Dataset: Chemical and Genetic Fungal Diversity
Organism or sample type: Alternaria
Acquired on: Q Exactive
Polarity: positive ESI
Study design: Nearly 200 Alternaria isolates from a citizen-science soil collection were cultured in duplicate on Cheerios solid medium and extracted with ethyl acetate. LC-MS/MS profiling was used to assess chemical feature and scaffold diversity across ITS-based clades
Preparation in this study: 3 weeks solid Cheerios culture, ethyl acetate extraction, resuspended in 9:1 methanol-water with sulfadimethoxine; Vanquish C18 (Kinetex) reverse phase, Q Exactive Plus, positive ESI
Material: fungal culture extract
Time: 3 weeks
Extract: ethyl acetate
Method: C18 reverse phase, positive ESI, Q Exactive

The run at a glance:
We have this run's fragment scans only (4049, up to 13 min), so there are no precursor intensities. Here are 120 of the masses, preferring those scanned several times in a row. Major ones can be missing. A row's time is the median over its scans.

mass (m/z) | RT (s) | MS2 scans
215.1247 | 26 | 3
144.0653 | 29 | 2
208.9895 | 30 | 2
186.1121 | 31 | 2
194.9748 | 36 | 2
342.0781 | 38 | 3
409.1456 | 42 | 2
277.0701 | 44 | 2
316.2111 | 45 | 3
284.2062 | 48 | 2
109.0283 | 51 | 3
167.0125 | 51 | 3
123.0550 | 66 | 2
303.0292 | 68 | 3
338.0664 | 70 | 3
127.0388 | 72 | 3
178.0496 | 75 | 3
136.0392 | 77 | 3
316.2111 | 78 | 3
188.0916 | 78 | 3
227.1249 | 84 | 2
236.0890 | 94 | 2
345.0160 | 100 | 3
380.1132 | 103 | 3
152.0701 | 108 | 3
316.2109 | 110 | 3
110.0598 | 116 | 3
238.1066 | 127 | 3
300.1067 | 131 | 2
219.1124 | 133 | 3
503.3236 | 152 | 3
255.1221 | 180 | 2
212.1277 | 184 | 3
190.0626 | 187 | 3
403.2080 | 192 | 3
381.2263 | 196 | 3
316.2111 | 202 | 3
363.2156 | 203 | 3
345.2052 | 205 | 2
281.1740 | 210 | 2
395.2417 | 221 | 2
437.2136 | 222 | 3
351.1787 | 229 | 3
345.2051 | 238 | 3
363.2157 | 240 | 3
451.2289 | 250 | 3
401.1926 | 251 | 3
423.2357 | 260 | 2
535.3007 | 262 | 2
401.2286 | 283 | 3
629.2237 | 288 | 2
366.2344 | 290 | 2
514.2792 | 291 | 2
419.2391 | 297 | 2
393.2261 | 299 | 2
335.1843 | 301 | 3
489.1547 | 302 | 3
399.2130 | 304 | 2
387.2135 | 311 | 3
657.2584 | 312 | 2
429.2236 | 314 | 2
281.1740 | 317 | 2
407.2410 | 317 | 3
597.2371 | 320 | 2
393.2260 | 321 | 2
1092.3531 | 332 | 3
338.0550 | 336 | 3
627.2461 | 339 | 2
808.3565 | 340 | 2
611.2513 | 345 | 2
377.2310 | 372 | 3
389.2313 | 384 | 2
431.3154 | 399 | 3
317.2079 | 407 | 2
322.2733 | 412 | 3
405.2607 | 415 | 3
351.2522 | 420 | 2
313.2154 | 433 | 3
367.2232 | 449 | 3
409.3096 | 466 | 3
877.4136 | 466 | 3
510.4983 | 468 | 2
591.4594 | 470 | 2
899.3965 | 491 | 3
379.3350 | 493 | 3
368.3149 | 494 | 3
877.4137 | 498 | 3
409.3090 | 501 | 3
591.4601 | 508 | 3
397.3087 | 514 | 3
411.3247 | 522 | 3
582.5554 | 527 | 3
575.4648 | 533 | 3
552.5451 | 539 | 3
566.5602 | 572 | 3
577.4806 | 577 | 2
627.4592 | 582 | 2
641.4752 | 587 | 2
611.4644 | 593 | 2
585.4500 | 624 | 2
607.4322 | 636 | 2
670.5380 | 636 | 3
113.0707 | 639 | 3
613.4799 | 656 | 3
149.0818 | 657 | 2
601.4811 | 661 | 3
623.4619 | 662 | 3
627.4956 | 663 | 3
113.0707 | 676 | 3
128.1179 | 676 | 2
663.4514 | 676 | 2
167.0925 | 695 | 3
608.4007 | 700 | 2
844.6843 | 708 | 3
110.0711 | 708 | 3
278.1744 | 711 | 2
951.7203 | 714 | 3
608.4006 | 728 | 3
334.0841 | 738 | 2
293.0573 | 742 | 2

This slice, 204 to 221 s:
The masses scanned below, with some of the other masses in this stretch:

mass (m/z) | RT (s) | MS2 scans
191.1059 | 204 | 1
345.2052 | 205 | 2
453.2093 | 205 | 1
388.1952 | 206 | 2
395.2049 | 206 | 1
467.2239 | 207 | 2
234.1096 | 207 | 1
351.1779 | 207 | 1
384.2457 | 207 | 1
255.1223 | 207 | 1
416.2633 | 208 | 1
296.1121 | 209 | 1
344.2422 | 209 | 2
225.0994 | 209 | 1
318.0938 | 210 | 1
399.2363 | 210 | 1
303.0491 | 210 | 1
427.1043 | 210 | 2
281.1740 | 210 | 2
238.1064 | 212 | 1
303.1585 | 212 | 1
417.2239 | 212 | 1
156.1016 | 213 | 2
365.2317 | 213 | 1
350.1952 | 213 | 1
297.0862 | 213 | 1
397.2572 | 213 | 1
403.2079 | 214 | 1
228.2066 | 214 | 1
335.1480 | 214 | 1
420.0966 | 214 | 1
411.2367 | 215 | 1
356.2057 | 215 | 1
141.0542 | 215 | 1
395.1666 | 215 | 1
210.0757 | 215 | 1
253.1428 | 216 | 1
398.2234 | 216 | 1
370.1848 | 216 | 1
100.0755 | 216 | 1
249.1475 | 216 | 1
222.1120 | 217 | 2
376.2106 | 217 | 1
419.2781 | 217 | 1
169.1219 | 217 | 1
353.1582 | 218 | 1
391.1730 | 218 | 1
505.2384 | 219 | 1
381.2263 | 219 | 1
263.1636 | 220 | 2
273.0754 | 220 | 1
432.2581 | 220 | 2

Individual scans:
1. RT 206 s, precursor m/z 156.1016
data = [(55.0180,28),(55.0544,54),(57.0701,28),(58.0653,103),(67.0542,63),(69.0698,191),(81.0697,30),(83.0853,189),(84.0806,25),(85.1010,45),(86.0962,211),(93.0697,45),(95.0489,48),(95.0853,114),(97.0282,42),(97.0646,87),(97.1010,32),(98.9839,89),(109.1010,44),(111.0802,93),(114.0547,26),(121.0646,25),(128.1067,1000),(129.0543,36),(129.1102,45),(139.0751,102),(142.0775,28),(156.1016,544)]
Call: C8H13NO2, [M+H]+: Bemegride or an isomer (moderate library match). CCC1(C)CC(=O)NC(=O)C1.
Assigned peaks:
m/z 55.0180 C3H3O+
m/z 55.0544 C4H7+
m/z 57.0701 C4H9+ (C4H5NO2 lost)
m/z 67.0542 C5H7+ (C3H7NO2 lost)
m/z 69.0698 C5H9+ (C3H5NO2 lost)
m/z 83.0853 C6H11+ (C2H3NO2 lost)
m/z 85.1010 C6H13+ (C2HNO2 lost)
m/z 86.0962 C5H12N+ (C3H2O2 lost)
m/z 93.0697 C7H9+ (CH5NO2 lost)
m/z 97.0646 C6H9O+ (C2H5NO lost)
m/z 111.0802 C7H11O+ (CH3NO lost)
m/z 128.1067 C7H14NO+ (CO lost)
m/z 139.0751 C8H11O2+ (NH3 lost)
m/z 156.1016 C8H14NO2+ (precursor)

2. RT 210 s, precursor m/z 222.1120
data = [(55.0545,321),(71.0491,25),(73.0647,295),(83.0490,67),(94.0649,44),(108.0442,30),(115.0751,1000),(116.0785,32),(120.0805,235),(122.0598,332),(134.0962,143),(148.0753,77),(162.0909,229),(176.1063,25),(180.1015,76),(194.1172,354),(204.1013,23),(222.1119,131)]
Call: Ion formula C12H16NO3+; adduct and structure open.
Assigned peaks:
m/z 55.0545 C4H7+
m/z 73.0647 C4H9O+
m/z 83.0490 C5H7O+
m/z 94.0649 C6H8N+
m/z 115.0751 C6H11O2+
m/z 120.0805 C8H10N+
m/z 122.0598 C7H8NO+
m/z 134.0962 C9H12N+ (C3H4O3 lost)
m/z 148.0753 C9H10NO+ (C3H6O2 lost)
m/z 162.0909 C10H12NO+ (C2H4O2 lost)
m/z 180.1015 C10H14NO2+ (C2H2O lost)
m/z 194.1172 C11H16NO2+ (CO lost)
m/z 222.1119 C12H16NO3+ (precursor)

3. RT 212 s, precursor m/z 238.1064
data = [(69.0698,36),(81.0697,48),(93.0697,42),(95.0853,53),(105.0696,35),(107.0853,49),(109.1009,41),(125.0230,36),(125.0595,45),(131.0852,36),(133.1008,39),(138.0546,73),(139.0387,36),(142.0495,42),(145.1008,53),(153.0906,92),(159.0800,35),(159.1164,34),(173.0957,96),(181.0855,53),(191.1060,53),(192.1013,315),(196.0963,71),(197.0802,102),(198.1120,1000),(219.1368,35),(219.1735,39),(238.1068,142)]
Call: C12H16NO4+; most likely C12H15NO4 as [M+H]+. No structure assigned.
Assigned peaks:
m/z 81.0697 C6H9+
m/z 93.0697 C7H9+
m/z 95.0853 C7H11+
m/z 107.0853 C8H11+
m/z 109.1009 C8H13+
m/z 125.0595 C7H9O2+
m/z 138.0546 C7H8NO2+
m/z 142.0495 C6H8NO3+ (C6H8O lost)
m/z 145.1008 C11H13+ (CH3NO4 lost)
m/z 153.0906 C9H13O2+ (C3H3NO2 lost)
m/z 181.0855 C10H13O3+ (C2H3NO lost)
m/z 192.1013 C11H14NO2+ (CH2O2 lost)
m/z 196.0963 C10H14NO3+ (C2H2O lost)
m/z 197.0802 C10H13O4+ (C2H3N lost)
m/z 238.1068 C12H16NO4+ (precursor)

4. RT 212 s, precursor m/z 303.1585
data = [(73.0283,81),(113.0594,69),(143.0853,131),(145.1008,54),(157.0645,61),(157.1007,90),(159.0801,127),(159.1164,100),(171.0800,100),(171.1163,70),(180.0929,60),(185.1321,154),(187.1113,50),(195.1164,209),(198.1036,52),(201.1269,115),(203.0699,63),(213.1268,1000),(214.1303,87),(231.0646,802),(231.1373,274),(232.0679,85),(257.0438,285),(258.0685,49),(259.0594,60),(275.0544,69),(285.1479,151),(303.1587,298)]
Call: Ion formula C18H23O4+; adduct and structure open.
Assigned peaks:
m/z 73.0283 C3H5O2+
m/z 113.0594 C6H9O2+
m/z 143.0853 C11H11+
m/z 145.1008 C11H13+
m/z 157.0645 C11H9O+
m/z 157.1007 C12H13+
m/z 159.0801 C11H11O+
m/z 159.1164 C12H15+
m/z 171.0800 C12H11O+
m/z 171.1163 C13H15+
m/z 185.1321 C14H17+
m/z 187.1113 C13H15O+
m/z 195.1164 C15H15+
m/z 201.1269 C14H17O+
m/z 203.0699 C12H11O3+
m/z 213.1268 C15H17O+ (C3H6O3 lost)
m/z 231.0646 C13H11O4+ (C5H12 lost)
m/z 231.1373 C15H19O2+ (C3H4O2 lost)
m/z 285.1479 C18H21O3+ (H2O lost)
m/z 303.1587 C18H23O4+ (precursor)

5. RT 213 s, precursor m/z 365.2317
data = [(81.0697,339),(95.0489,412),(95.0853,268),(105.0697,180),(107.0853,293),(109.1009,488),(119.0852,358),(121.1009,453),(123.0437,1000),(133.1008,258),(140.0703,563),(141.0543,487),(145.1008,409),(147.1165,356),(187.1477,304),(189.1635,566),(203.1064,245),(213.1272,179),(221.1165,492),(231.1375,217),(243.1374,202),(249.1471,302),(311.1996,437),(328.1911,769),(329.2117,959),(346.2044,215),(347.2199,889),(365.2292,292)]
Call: C21H33O5+; most likely C21H32O5 as [M+H]+. No structure assigned.
Assigned peaks:
m/z 81.0697 C6H9+
m/z 95.0489 C6H7O+
m/z 95.0853 C7H11+
m/z 105.0697 C8H9+
m/z 107.0853 C8H11+
m/z 109.1009 C8H13+
m/z 119.0852 C9H11+
m/z 123.0437 C7H7O2+
m/z 133.1008 C10H13+
m/z 141.0543 C7H9O3+
m/z 145.1008 C11H13+
m/z 147.1165 C11H15+
m/z 187.1477 C14H19+
m/z 189.1635 C14H21+
m/z 203.1064 C13H15O2+
m/z 221.1165 C13H17O3+
m/z 231.1375 C15H19O2+
m/z 249.1471 C15H21O3+
m/z 311.1996 C21H27O2+ (3 H2O lost)
m/z 347.2199 C21H31O4+ (H2O lost)
m/z 365.2292 C21H33O5+ (precursor)

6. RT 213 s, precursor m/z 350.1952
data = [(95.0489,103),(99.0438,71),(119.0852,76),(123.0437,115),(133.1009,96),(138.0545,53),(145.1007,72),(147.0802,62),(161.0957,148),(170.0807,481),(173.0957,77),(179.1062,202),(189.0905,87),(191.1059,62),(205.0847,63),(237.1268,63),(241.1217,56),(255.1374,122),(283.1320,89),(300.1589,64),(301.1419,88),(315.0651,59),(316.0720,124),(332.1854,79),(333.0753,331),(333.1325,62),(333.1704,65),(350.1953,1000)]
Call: Ion formula C19H28NO5+; adduct and structure open.
Assigned peaks:
m/z 95.0489 C6H7O+
m/z 99.0438 C5H7O2+
m/z 119.0852 C9H11+
m/z 123.0437 C7H7O2+
m/z 133.1009 C10H13+
m/z 138.0545 C7H8NO2+
m/z 145.1007 C11H13+
m/z 147.0802 C10H11O+
m/z 161.0957 C11H13O+
m/z 170.0807 C8H12NO3+
m/z 173.0957 C12H13O+
m/z 179.1062 C11H15O2+
m/z 189.0905 C12H13O2+
m/z 191.1059 C12H15O2+
m/z 205.0847 C12H13O3+
m/z 237.1268 C17H17O+
m/z 241.1217 C16H17O2+
m/z 255.1374 C17H19O2+
m/z 283.1320 C18H19O3+
m/z 300.1589 C18H22NO3+
m/z 301.1419 C18H21O4+
m/z 332.1854 C19H26NO4+ (H2O lost)
m/z 350.1953 C19H28NO5+ (precursor)

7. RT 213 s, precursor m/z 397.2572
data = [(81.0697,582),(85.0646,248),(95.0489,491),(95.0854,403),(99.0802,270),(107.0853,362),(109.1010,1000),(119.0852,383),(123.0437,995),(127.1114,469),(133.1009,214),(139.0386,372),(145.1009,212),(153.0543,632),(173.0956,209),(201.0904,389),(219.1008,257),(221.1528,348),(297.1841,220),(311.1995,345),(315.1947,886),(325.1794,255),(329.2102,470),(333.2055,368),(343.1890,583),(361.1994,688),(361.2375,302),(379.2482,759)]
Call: Ion formula C22H37O6+; adduct and structure open.
Assigned peaks:
m/z 81.0697 C6H9+
m/z 85.0646 C5H9O+
m/z 95.0489 C6H7O+
m/z 95.0854 C7H11+
m/z 99.0802 C6H11O+
m/z 107.0853 C8H11+
m/z 109.1010 C8H13+
m/z 119.0852 C9H11+
m/z 123.0437 C7H7O2+
m/z 127.1114 C8H15O+
m/z 133.1009 C10H13+
m/z 139.0386 C7H7O3+
m/z 145.1009 C11H13+
m/z 153.0543 C8H9O3+
m/z 173.0956 C12H13O+
m/z 201.0904 C13H13O2+
m/z 221.1528 C14H21O2+
m/z 297.1841 C20H25O2+
m/z 311.1995 C21H27O2+
m/z 315.1947 C20H27O3+
m/z 329.2102 C21H29O3+
m/z 333.2055 C20H29O4+
m/z 361.2375 C22H33O4+ (2 H2O lost)
m/z 379.2482 C22H35O5+ (H2O lost)

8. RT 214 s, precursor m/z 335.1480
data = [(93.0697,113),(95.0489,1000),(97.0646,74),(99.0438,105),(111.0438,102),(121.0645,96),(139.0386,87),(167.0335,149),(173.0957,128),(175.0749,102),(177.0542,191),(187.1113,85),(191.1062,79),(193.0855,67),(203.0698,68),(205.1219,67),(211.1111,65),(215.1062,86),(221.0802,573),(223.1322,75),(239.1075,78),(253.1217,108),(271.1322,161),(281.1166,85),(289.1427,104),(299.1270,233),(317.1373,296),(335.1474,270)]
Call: Ion formula C18H23O6+; adduct and structure open.
Assigned peaks:
m/z 93.0697 C7H9+
m/z 95.0489 C6H7O+
m/z 97.0646 C6H9O+
m/z 99.0438 C5H7O2+
m/z 111.0438 C6H7O2+
m/z 121.0645 C8H9O+
m/z 139.0386 C7H7O3+
m/z 167.0335 C8H7O4+
m/z 173.0957 C12H13O+
m/z 175.0749 C11H11O2+
m/z 177.0542 C10H9O3+
m/z 187.1113 C13H15O+
m/z 191.1062 C12H15O2+
m/z 193.0855 C11H13O3+
m/z 203.0698 C12H11O3+
m/z 205.1219 C13H17O2+
m/z 211.1111 C15H15O+
m/z 215.1062 C14H15O2+
m/z 221.0802 C12H13O4+
m/z 223.1322 C13H19O3+
m/z 253.1217 C17H17O2+
m/z 271.1322 C17H19O3+ (CH2O2 + H2O lost)
m/z 281.1166 C18H17O3+ (3 H2O lost)
m/z 289.1427 C17H21O4+ (CH2O2 lost)
m/z 299.1270 C18H19O4+ (2 H2O lost)
m/z 317.1373 C18H21O5+ (H2O lost)
m/z 335.1474 C18H23O6+ (precursor)

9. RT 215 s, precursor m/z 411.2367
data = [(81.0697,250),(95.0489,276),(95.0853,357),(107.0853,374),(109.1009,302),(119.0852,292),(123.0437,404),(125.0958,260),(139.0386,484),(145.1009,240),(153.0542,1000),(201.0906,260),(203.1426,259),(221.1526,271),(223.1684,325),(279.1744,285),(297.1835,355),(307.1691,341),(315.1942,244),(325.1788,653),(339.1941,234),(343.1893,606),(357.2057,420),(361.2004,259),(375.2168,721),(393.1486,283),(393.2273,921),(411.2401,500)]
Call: Ion formula C22H35O7+; adduct and structure open.
Assigned peaks:
m/z 81.0697 C6H9+
m/z 95.0489 C6H7O+
m/z 95.0853 C7H11+
m/z 107.0853 C8H11+
m/z 109.1009 C8H13+
m/z 119.0852 C9H11+
m/z 123.0437 C7H7O2+
m/z 125.0958 C8H13O+
m/z 139.0386 C7H7O3+
m/z 145.1009 C11H13+
m/z 153.0542 C8H9O3+
m/z 201.0906 C13H13O2+
m/z 203.1426 C14H19O+
m/z 221.1526 C14H21O2+
m/z 223.1684 C14H23O2+
m/z 279.1744 C20H23O+
m/z 297.1835 C20H25O2+
m/z 307.1691 C21H23O2+
m/z 315.1942 C20H27O3+
m/z 325.1788 C21H25O3+
m/z 339.1941 C22H27O3+
m/z 343.1893 C21H27O4+
m/z 357.2057 C22H29O4+ (3 H2O lost)
m/z 361.2004 C21H29O5+
m/z 375.2168 C22H31O5+ (2 H2O lost)
m/z 393.2273 C22H33O6+ (H2O lost)
m/z 411.2401 C22H35O7+ (precursor)

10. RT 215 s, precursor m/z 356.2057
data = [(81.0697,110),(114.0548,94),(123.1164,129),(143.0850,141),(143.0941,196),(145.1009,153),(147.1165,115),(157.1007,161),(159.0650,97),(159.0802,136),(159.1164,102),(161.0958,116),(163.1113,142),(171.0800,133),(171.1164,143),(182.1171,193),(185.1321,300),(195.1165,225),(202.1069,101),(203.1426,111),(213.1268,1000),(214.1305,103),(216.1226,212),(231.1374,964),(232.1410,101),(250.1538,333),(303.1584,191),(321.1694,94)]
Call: Ion formula C18H30NO6+; adduct and structure open.
Assigned peaks:
m/z 81.0697 C6H9+
m/z 123.1164 C9H15+
m/z 143.0850 C11H11+
m/z 145.1009 C11H13+
m/z 147.1165 C11H15+
m/z 157.1007 C12H13+
m/z 159.0650 C7H11O4+
m/z 159.0802 C11H11O+
m/z 159.1164 C12H15+
m/z 161.0958 C11H13O+
m/z 163.1113 C11H15O+
m/z 171.0800 C12H11O+
m/z 171.1164 C13H15+
m/z 182.1171 C10H16NO2+
m/z 185.1321 C14H17+
m/z 195.1165 C15H15+
m/z 202.1069 C9H16NO4+
m/z 203.1426 C14H19O+
m/z 213.1268 C15H17O+
m/z 216.1226 C10H18NO4+
m/z 231.1374 C15H19O2+
m/z 303.1584 C18H23O4+ (2 H2O + NH3 lost)
m/z 321.1694 C18H25O5+ (H2O + NH3 lost)

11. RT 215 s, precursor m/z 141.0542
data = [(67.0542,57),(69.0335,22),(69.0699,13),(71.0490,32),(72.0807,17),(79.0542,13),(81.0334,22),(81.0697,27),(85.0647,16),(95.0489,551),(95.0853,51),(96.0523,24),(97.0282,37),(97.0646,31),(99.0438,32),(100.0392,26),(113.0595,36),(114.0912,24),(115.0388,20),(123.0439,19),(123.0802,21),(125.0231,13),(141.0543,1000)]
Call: Level 3: related to the [M+H]+ ion of 2-(hydroxymethyl)benzoic acid, O=C(O)c1ccccc1CO, with -C (-12.0000 Da). Ion C7H9O3+, neutral C7H8O3. The formula is firmer than the structure.
Assigned peaks:
m/z 67.0542 C5H7+ (C2H2O3 lost)
m/z 69.0335 C4H5O+ (C3H4O2 lost)
m/z 69.0699 C5H9+ (C2O3 lost)
m/z 71.0490 C4H7O+ (C3H2O2 lost)
m/z 79.0542 C6H7+ (CH2O3 lost)
m/z 81.0334 C5H5O+ (C2H4O2 lost)
m/z 85.0647 C5H9O+ (C2O2 lost)
m/z 95.0489 C6H7O+ (CH2O2 lost)
m/z 97.0282 C5H5O2+ (C2H4O lost)
m/z 97.0646 C6H9O+ (CO2 lost)
m/z 99.0438 C5H7O2+ (C2H2O lost)
m/z 113.0595 C6H9O2+ (CO lost)
m/z 123.0439 C7H7O2+ (H2O lost)
m/z 141.0543 C7H9O3+ (precursor)

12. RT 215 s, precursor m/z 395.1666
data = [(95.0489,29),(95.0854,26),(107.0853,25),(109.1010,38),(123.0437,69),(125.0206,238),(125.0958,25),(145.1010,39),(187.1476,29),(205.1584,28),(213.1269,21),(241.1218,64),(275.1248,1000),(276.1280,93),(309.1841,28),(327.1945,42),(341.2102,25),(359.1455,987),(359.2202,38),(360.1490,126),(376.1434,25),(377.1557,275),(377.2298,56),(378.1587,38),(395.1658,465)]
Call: C18H28NaO8+; most likely C18H28O8 as [M+Na]+. No structure assigned.
Assigned peaks:
m/z 123.0437 C7H7O2+
m/z 125.0206 C4H6NaO3+
m/z 241.1218 C16H17O2+
m/z 275.1248 C14H20NaO4+
m/z 377.1557 C18H26NaO7+ (H2O lost)
m/z 395.1658 C18H28NaO8+ (precursor)

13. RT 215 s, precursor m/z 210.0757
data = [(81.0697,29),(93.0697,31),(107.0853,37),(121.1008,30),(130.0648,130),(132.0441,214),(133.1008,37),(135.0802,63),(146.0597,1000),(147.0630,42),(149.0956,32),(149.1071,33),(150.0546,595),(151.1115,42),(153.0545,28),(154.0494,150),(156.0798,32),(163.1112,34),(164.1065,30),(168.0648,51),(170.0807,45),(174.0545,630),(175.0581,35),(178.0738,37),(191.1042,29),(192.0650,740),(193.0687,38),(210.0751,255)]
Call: C10H12NO4+; most likely C10H11NO4 as [M+H]+. No structure assigned.
Assigned peaks:
m/z 130.0648 C9H8N+ (CH4O4 lost)
m/z 132.0441 C8H6NO+ (C2H6O3 lost)
m/z 135.0802 C9H11O+ (CHNO3 lost)
m/z 146.0597 C9H8NO+ (CH2O2 + H2O lost)
m/z 150.0546 C8H8NO2+ (C2H4O2 lost)
m/z 154.0494 C7H8NO3+ (C3H4O lost)
m/z 168.0648 C8H10NO3+ (C2H2O lost)
m/z 174.0545 C10H8NO2+ (2 H2O lost)
m/z 192.0650 C10H10NO3+ (H2O lost)
m/z 210.0751 C10H12NO4+ (precursor)

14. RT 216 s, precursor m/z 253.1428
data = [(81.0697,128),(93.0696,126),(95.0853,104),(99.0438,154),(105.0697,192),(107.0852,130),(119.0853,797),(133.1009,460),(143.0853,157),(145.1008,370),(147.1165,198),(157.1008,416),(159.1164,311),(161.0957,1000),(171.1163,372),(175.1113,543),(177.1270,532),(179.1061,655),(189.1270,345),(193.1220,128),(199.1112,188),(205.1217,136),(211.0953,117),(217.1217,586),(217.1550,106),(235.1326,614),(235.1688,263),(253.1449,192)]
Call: C14H21O4+; most likely C14H20O4 as [M+H]+. No structure assigned.
Assigned peaks:
m/z 81.0697 C6H9+
m/z 93.0696 C7H9+
m/z 95.0853 C7H11+
m/z 99.0438 C5H7O2+
m/z 105.0697 C8H9+
m/z 107.0852 C8H11+
m/z 119.0853 C9H11+
m/z 133.1009 C10H13+
m/z 143.0853 C11H11+
m/z 145.1008 C11H13+
m/z 147.1165 C11H15+
m/z 157.1008 C12H13+
m/z 159.1164 C12H15+ (C2H6O4 lost)
m/z 161.0957 C11H13O+ (C3H8O3 lost)
m/z 171.1163 C13H15+
m/z 175.1113 C12H15O+ (C2H6O3 lost)
m/z 177.1270 C12H17O+ (C2H4O3 lost)
m/z 179.1061 C11H15O2+ (C3H6O2 lost)
m/z 189.1270 C13H17O+ (CH2O2 + H2O lost)
m/z 193.1220 C12H17O2+ (C2H4O2 lost)
m/z 199.1112 C14H15O+ (3 H2O lost)
m/z 205.1217 C13H17O2+ (CH4O2 lost)
m/z 211.0953 C11H15O4+ (C3H6 lost)
m/z 217.1217 C14H17O2+ (2 H2O lost)
m/z 235.1326 C14H19O3+ (H2O lost)
m/z 253.1449 C14H21O4+ (precursor)

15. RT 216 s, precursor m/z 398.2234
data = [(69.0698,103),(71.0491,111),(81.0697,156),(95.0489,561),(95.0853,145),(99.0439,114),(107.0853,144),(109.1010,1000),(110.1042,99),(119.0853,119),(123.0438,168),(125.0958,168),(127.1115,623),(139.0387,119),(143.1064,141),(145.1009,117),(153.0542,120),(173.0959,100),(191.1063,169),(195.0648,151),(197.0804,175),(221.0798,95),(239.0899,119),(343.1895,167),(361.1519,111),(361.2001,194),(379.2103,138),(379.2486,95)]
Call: Low-mass fragments fit 153.0542 C8H9O3+, 145.1009 C11H13+, 143.1064 C8H15O2+, 139.0387 C7H7O3+, 127.1115 C8H15O+, 125.0958 C8H13O+, 123.0438 C7H7O2+, 119.0853 C9H11+, 109.1010 C8H13+, 107.0853 C8H11+, 99.0439 C5H7O2+, 95.0853 C7H11+, 95.0489 C6H7O+, 81.0697 C6H9+, 71.0491 C4H7O+, 69.0698 C5H9+.

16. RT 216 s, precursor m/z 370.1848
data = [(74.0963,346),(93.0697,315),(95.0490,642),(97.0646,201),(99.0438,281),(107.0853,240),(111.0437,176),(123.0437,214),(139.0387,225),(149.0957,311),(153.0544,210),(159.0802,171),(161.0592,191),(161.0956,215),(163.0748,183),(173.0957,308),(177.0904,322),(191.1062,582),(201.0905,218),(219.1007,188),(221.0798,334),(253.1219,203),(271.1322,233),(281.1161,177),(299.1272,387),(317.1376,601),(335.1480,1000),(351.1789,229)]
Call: Best ion formula, uncertain: C18H28NO7+.
Assigned peaks:
m/z 74.0963 C4H12N+
m/z 93.0697 C7H9+
m/z 95.0490 C6H7O+
m/z 97.0646 C6H9O+
m/z 99.0438 C5H7O2+
m/z 107.0853 C8H11+
m/z 111.0437 C6H7O2+
m/z 123.0437 C7H7O2+
m/z 139.0387 C7H7O3+
m/z 149.0957 C10H13O+
m/z 153.0544 C8H9O3+
m/z 159.0802 C11H11O+
m/z 161.0592 C10H9O2+
m/z 161.0956 C11H13O+
m/z 163.0748 C10H11O2+
m/z 173.0957 C12H13O+
m/z 177.0904 C11H13O2+
m/z 191.1062 C12H15O2+
m/z 201.0905 C13H13O2+
m/z 219.1007 C13H15O3+
m/z 221.0798 C12H13O4+
m/z 253.1219 C17H17O2+
m/z 271.1322 C17H19O3+
m/z 281.1161 C18H17O3+
m/z 299.1272 C18H19O4+
m/z 317.1376 C18H21O5+ (2 H2O + NH3 lost)
m/z 335.1480 C18H23O6+ (H2O + NH3 lost)

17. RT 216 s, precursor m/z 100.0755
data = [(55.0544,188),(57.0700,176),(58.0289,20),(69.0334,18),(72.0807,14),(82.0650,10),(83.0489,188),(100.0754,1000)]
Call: Ion formula C5H10NO+; adduct and structure open.
Assigned peaks:
m/z 55.0544 C4H7+ (CH3NO lost)
m/z 57.0700 C4H9+ (HNCO lost)
m/z 58.0289 C2H4NO+ (C3H6 lost)
m/z 69.0334 C4H5O+ (CH5N lost)
m/z 72.0807 C4H10N+ (CO lost)
m/z 82.0650 C5H8N+ (H2O lost)
m/z 83.0489 C5H7O+ (NH3 lost)
m/z 100.0754 C5H10NO+ (precursor)

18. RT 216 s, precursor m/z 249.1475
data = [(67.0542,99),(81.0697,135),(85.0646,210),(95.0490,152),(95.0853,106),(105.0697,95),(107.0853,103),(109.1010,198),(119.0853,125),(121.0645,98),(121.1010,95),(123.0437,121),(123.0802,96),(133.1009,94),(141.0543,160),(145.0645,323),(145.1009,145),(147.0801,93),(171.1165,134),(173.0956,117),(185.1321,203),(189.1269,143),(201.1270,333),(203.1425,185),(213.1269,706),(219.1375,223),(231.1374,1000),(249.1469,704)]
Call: Ion formula C15H21O3+; adduct and structure open.
Assigned peaks:
m/z 67.0542 C5H7+
m/z 81.0697 C6H9+
m/z 85.0646 C5H9O+
m/z 95.0490 C6H7O+
m/z 95.0853 C7H11+
m/z 105.0697 C8H9+
m/z 107.0853 C8H11+
m/z 109.1010 C8H13+
m/z 119.0853 C9H11+
m/z 121.0645 C8H9O+
m/z 123.0437 C7H7O2+
m/z 123.0802 C8H11O+
m/z 133.1009 C10H13+
m/z 141.0543 C7H9O3+
m/z 145.0645 C10H9O+
m/z 145.1009 C11H13+
m/z 147.0801 C10H11O+
m/z 171.1165 C13H15+ (C2H6O3 lost)
m/z 173.0956 C12H13O+ (C3H8O2 lost)
m/z 185.1321 C14H17+ (CH2O2 + H2O lost)
m/z 189.1269 C13H17O+ (C2H4O2 lost)
m/z 201.1270 C14H17O+ (CH4O2 lost)
m/z 203.1425 C14H19O+ (CH2O2 lost)
m/z 213.1269 C15H17O+ (2 H2O lost)
m/z 219.1375 C14H19O2+ (CH2O lost)
m/z 231.1374 C15H19O2+ (H2O lost)
m/z 249.1469 C15H21O3+ (precursor)

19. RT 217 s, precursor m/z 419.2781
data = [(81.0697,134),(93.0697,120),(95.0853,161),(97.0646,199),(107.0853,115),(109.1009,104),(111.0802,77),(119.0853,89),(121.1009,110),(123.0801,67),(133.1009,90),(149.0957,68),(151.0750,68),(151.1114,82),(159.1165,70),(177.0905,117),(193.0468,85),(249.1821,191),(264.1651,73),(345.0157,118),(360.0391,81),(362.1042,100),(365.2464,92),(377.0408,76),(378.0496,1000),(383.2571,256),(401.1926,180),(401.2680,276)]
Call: Ion formula C25H39O5+; adduct and structure open.
Assigned peaks:
m/z 81.0697 C6H9+
m/z 93.0697 C7H9+
m/z 95.0853 C7H11+
m/z 97.0646 C6H9O+
m/z 107.0853 C8H11+
m/z 109.1009 C8H13+
m/z 111.0802 C7H11O+
m/z 119.0853 C9H11+
m/z 123.0801 C8H11O+
m/z 133.1009 C10H13+
m/z 149.0957 C10H13O+
m/z 151.0750 C9H11O2+
m/z 151.1114 C10H15O+
m/z 159.1165 C12H15+
m/z 177.0905 C11H13O2+
m/z 365.2464 C25H33O2+ (3 H2O lost)
m/z 383.2571 C25H35O3+ (2 H2O lost)
m/z 401.2680 C25H37O4+ (H2O lost)

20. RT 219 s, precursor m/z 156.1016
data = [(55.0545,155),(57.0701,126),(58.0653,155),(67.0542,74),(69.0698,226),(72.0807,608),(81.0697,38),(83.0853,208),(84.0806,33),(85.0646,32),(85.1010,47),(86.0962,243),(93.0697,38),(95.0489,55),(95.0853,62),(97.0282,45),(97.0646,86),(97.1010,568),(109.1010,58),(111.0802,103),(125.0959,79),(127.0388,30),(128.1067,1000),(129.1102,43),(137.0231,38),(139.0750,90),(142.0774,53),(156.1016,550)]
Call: Ion formula C8H14NO2+; adduct and structure open.
Assigned peaks:
m/z 55.0545 C4H7+
m/z 57.0701 C4H9+ (C4H5NO2 lost)
m/z 58.0653 C3H8N+ (C5H6O2 lost)
m/z 67.0542 C5H7+ (C3H7NO2 lost)
m/z 69.0698 C5H9+ (C3H5NO2 lost)
m/z 72.0807 C4H10N+ (C4H4O2 lost)
m/z 83.0853 C6H11+ (C2H3NO2 lost)
m/z 85.1010 C6H13+ (C2HNO2 lost)
m/z 86.0962 C5H12N+ (C3H2O2 lost)
m/z 95.0489 C6H7O+ (C2H7NO lost)
m/z 95.0853 C7H11+ (CH3NO2 lost)
m/z 97.0282 C5H5O2+ (C3H9N lost)
m/z 97.0646 C6H9O+ (C2H5NO lost)
m/z 97.1010 C7H13+ (CHNO2 lost)
m/z 111.0802 C7H11O+ (CH3NO lost)
m/z 128.1067 C7H14NO+ (CO lost)
m/z 139.0750 C8H11O2+ (NH3 lost)
m/z 156.1016 C8H14NO2+ (precursor)

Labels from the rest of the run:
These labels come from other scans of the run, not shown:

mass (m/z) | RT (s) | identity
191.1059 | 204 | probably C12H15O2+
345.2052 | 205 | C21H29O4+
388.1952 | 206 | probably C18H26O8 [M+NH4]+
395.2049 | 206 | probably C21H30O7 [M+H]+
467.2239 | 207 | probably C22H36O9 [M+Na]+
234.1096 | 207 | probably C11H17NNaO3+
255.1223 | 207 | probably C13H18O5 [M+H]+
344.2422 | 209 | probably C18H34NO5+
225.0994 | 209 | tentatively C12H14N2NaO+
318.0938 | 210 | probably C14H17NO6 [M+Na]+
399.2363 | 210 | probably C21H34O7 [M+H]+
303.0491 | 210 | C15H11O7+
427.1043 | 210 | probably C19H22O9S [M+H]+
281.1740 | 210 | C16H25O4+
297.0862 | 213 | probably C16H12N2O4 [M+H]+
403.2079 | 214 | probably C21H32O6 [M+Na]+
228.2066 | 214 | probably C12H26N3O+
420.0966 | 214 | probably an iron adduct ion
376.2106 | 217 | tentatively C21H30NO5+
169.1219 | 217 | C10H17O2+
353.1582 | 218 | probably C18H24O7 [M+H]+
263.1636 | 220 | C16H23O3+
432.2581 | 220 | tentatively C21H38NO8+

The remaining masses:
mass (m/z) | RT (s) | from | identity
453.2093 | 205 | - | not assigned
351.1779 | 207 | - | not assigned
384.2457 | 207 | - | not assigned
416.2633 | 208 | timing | probably [M+NH4]+ of the molecule that gives 399.2363 (C21H34O7)
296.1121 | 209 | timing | probably [M+H]+ of the molecule that gives 318.0938 (C14H17NO6)
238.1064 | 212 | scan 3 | probably C12H15NO4 [M+H]+
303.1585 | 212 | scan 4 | C18H23O4+
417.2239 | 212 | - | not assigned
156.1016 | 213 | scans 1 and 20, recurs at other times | tentatively Bemegride or an isomer, C8H13NO2 [M+H]+ (perhaps background, or a peak's tail)
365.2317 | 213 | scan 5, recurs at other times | probably C21H32O5 [M+H]+ (perhaps background, or a peak's tail)
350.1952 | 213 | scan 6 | C19H28NO5+
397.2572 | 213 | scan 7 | C22H37O6+
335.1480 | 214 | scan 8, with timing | probably [M+H-H2O]+ of the molecule that gives 353.1582 (C18H24O7)
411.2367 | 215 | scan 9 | C22H35O7+
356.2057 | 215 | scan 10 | C18H30NO6+
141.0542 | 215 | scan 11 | probably C7H8O3 [M+H]+
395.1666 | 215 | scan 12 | probably C18H28O8 [M+Na]+
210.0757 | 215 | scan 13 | probably C10H11NO4 [M+H]+
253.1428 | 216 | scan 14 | probably C14H20O4 [M+H]+
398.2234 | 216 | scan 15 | not assigned
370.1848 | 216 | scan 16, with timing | probably [M+NH4]+ of the molecule that gives 353.1582 (C18H24O7)
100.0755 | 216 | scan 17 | C5H10NO+
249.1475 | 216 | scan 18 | C15H21O3+
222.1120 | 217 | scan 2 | C12H16NO3+
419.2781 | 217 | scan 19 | C25H39O5+
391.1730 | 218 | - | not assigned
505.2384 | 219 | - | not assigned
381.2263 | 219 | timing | probably [M+H]+ of the molecule that gives 403.2079 (C21H32O6)
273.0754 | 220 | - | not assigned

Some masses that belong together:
- At 210 s, 2 masses probably come from one molecule, C14H17NO6: 318.0938 [M+Na]+ and 296.1121 [M+H]+.
- At 210 s, 2 masses probably come from one molecule, C21H34O7: 399.2363 [M+H]+ and 416.2633 [M+NH4]+.
- At 214 s, 2 masses probably come from one molecule, C21H32O6: 403.2079 [M+Na]+ and 381.2263 [M+H]+.
- At 218 s, 3 masses probably come from one molecule, C18H24O7: 353.1582 [M+H]+, 370.1848 [M+NH4]+ and 335.1480 [M+H-H2O]+.